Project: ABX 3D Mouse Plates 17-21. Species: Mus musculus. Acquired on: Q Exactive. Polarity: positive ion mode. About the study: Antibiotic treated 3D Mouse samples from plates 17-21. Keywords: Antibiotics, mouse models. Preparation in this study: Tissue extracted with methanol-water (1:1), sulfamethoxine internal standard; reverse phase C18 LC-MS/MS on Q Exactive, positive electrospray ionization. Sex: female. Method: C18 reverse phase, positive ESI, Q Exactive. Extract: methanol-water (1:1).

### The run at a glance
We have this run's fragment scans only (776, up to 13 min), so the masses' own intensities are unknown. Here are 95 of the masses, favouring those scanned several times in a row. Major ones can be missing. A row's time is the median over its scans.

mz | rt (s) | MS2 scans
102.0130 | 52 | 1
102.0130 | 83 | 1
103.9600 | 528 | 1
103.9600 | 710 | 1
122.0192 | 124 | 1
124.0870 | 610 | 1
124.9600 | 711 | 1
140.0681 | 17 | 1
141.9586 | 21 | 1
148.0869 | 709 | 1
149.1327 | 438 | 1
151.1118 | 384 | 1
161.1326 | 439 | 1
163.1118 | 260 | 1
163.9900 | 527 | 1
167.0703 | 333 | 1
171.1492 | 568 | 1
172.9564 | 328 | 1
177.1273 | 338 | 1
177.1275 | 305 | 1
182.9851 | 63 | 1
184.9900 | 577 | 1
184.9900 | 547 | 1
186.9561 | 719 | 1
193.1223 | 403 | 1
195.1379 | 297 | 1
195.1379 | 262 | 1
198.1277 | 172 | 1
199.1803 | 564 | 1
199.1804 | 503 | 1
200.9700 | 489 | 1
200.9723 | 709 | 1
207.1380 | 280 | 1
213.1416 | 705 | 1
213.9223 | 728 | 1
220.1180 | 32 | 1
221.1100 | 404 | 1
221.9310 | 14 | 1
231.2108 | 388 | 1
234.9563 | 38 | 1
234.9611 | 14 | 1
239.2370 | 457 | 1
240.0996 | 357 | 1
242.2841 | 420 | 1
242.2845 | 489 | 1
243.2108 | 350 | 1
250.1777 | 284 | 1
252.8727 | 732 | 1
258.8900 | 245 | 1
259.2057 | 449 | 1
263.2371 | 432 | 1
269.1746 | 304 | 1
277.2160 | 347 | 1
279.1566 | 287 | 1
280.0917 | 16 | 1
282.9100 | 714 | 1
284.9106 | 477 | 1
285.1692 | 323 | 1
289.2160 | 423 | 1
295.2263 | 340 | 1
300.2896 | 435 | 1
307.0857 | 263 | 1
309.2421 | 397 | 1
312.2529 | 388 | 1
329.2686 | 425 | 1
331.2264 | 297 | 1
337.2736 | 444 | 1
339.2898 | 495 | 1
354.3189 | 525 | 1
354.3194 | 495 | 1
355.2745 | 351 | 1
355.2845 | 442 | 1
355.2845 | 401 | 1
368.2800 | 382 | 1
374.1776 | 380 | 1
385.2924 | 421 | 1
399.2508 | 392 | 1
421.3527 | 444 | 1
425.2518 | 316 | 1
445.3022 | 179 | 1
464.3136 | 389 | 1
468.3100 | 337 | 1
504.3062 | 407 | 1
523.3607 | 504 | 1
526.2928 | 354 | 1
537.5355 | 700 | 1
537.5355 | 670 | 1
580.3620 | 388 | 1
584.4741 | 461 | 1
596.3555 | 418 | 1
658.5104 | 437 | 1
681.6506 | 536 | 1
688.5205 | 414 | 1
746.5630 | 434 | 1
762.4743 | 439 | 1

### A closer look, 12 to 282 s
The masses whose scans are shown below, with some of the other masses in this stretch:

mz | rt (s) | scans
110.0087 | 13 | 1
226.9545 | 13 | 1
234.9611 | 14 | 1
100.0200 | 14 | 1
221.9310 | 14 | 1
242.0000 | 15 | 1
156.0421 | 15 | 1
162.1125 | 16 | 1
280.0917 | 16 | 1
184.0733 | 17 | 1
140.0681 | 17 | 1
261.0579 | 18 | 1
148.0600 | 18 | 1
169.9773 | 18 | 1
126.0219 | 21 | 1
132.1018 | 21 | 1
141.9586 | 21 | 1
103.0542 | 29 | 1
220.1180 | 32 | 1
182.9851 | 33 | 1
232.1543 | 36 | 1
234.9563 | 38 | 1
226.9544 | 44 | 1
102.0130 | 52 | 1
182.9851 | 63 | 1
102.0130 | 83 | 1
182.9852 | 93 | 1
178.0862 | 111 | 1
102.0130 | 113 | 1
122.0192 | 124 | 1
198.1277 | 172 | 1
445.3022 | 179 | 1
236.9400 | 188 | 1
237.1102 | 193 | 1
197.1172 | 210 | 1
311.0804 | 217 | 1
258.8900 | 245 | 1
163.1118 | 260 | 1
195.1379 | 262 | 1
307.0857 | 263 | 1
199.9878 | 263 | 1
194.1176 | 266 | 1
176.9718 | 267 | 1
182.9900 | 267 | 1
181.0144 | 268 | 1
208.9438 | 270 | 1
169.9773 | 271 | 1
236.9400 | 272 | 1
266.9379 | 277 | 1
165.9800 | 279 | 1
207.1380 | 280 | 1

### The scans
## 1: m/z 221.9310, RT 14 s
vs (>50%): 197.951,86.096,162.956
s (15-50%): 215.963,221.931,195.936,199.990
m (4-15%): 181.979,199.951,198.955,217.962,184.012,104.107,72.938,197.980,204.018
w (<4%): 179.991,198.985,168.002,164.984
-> Reads as inorganic or metal-containing ion. Estimated probability 0.80.

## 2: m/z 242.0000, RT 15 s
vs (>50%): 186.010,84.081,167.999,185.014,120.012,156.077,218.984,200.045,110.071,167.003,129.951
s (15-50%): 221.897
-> Reads as inorganic or metal-containing ion. A better scan would help confirm this. Estimated probability 0.77.

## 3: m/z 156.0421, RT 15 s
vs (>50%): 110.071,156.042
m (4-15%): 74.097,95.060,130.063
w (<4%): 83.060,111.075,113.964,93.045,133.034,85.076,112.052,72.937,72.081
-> Reads as inorganic or metal-containing ion. A better scan would help confirm this. Estimated probability 0.78.

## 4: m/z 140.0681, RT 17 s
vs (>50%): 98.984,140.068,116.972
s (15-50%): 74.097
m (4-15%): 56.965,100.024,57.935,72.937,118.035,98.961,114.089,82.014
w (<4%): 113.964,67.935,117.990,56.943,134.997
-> Ion formula probably C5H11NNaO2+. May be an in-source fragment. Some main peaks are unassigned, so the spectrum may be mixed.

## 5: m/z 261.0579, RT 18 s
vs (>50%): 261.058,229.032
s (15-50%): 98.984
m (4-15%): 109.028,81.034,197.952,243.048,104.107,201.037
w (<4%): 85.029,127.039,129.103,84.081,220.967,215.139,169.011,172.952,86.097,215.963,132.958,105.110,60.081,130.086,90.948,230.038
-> Ion C8H14NaO8+, likely [M+Na]+ of C8H14O8; structure open. Estimated probability 0.87.
Peaks:
81.034: C5H5O+
85.029: C4H5O2+ loss of C4H9NaO6
109.028: C6H5O2+
127.039: C6H7O3+
201.037: C6H10NaO6+ loss of C2H4O2
229.032: C7H10NaO7+ loss of CH4O
243.048: C8H12NaO7+ loss of H2O
261.058: C8H14NaO8+ (precursor)
Chance of each structure for C8H14O8 [M+Na]+:
mucic acid dimethyl ester, COC(=O)C(O)C(O)C(O)C(O)C(=O)OC (0.21)
other (0.79)

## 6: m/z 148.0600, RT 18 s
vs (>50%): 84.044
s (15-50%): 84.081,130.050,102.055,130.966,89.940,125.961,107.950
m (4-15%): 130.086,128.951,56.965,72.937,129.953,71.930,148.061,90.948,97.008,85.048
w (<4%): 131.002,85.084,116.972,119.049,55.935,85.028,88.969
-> Likely glutamic acid, NC(CCC(=O)O)C(=O)O (C5H9NO4, [M+H]+). Estimated probability 0.89. Likely class: Carboxylic acids and derivatives. A better scan would help confirm this.
Peaks:
84.044: C4H6NO+ loss of CH2O2 + H2O
102.055: C4H8NO2+ loss of CH2O2
130.050: C5H8NO3+ loss of H2O
148.061: C5H10NO4+ (precursor)
Chance of each structure for C5H9NO4 [M+H]+:
glutamic acid, NC(CCC(=O)O)C(=O)O (0.89)
other (0.11)

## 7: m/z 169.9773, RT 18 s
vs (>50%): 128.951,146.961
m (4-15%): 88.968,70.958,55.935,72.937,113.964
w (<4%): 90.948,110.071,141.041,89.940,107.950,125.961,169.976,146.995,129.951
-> Reads as inorganic or metal-containing ion. Estimated probability 0.80.

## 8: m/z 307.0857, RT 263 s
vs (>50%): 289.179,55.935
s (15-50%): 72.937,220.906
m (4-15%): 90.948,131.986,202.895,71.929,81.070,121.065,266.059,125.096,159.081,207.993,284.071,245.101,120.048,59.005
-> Small ions: 121.065 C8H9O+, 81.070 C6H9+.

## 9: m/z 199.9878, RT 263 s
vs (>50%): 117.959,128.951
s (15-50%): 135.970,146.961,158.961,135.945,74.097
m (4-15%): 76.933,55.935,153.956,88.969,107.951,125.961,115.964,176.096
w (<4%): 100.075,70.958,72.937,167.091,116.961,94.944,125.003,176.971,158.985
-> Reads as inorganic or metal-containing ion. Estimated probability 0.80.

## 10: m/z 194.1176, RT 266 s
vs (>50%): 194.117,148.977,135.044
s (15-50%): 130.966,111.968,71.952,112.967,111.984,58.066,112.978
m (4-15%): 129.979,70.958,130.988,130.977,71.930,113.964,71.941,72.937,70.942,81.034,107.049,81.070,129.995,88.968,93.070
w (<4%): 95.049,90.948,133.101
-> The ion is C11H16NO2+. Some main peaks are unassigned, so the spectrum may be mixed.

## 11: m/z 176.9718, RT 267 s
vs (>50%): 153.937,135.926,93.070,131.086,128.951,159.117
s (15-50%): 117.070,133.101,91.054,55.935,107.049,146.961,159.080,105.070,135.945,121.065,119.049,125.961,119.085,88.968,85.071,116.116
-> Mass differences fit CH2O to 146.961.

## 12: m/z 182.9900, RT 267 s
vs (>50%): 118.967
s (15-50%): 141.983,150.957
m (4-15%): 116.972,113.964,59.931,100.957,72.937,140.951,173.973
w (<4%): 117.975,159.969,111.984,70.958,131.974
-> Reads as inorganic or metal-containing ion. Estimated probability 0.80.

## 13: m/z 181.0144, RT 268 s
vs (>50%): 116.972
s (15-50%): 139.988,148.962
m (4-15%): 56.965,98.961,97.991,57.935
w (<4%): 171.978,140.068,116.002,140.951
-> Reads as inorganic or metal-containing ion. Estimated probability 0.80.

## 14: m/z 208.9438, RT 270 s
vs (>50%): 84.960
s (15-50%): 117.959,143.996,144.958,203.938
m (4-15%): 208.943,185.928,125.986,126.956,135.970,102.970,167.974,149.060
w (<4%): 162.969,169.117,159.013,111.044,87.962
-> Reads as inorganic or metal-containing ion. Estimated probability 0.80.

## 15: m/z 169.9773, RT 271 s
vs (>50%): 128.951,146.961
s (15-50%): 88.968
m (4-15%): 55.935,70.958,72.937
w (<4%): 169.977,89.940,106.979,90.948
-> Reads as inorganic or metal-containing ion. Estimated probability 0.80.

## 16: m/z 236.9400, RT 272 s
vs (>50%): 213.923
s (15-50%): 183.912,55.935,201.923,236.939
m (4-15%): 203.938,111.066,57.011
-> Reads as inorganic or metal-containing ion. Estimated probability 0.80.

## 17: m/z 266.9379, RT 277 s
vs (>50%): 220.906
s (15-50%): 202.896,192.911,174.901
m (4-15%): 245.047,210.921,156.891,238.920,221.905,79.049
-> Reads as inorganic or metal-containing ion. Estimated probability 0.80.

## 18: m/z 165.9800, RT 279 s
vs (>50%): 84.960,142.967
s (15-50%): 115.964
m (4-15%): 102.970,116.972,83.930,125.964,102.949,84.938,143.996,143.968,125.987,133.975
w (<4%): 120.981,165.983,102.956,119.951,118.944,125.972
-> Reads as inorganic or metal-containing ion. Estimated probability 0.80.

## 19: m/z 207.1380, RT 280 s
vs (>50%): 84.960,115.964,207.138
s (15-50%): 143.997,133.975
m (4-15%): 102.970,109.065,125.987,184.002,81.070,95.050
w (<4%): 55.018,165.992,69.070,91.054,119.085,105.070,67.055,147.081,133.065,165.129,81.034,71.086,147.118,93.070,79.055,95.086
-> Ion formula probably C13H19O2+. A better scan would help confirm this. Some main peaks are unassigned, so the spectrum may be mixed.

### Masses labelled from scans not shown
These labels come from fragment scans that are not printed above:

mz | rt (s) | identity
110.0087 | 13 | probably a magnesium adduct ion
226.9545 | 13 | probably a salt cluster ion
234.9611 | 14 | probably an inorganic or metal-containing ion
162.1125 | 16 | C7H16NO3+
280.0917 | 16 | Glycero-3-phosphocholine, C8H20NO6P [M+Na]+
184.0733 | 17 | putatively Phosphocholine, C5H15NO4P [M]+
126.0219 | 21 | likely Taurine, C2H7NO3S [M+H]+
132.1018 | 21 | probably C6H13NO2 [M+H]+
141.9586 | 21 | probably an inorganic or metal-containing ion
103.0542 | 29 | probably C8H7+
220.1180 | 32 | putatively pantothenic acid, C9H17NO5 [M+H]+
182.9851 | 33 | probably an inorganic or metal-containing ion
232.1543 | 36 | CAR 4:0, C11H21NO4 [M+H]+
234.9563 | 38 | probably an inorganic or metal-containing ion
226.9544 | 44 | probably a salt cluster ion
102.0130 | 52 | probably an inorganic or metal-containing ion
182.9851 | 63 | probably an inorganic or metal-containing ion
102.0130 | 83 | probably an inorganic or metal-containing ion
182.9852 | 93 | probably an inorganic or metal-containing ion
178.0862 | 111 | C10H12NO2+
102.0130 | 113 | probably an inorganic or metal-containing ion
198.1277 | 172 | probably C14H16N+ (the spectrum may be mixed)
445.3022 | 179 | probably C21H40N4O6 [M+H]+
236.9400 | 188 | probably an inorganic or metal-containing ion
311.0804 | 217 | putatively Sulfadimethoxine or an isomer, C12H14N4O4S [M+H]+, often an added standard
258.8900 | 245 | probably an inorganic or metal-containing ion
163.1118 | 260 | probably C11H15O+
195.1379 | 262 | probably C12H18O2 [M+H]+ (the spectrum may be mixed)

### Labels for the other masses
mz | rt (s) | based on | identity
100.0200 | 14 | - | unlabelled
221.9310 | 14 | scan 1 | probably an inorganic or metal-containing ion
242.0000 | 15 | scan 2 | probably an inorganic or metal-containing ion
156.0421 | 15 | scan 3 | probably an inorganic or metal-containing ion
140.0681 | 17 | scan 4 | tentatively C5H11NNaO2+ (the spectrum may be mixed)
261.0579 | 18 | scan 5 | probably C8H14O8 [M+Na]+
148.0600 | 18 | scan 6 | likely glutamic acid, C5H9NO4 [M+H]+
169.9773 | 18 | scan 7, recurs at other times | probably an inorganic or metal-containing ion (perhaps background, or a peak's tail)
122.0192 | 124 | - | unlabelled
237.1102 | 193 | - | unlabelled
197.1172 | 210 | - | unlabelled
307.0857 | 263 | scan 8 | unlabelled
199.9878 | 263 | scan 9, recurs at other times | probably an inorganic or metal-containing ion (perhaps background, or a peak's tail)
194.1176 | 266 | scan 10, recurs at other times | probably C11H16NO2+ (the spectrum may be mixed) (perhaps background, or a peak's tail)
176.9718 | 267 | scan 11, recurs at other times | unlabelled (perhaps background, or a peak's tail)
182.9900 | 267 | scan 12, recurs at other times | probably an inorganic or metal-containing ion (perhaps background, or a peak's tail)
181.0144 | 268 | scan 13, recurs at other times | probably an inorganic or metal-containing ion (perhaps background, or a peak's tail)
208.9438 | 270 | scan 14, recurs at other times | probably an inorganic or metal-containing ion (perhaps background, or a peak's tail)
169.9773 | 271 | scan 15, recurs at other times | probably an inorganic or metal-containing ion (perhaps background, or a peak's tail)
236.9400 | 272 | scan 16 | probably an inorganic or metal-containing ion
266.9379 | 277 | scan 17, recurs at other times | probably an inorganic or metal-containing ion (perhaps background, or a peak's tail)
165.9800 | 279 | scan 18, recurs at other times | probably an inorganic or metal-containing ion (perhaps background, or a peak's tail)
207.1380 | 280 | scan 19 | tentatively C13H19O2+ (the spectrum may be mixed)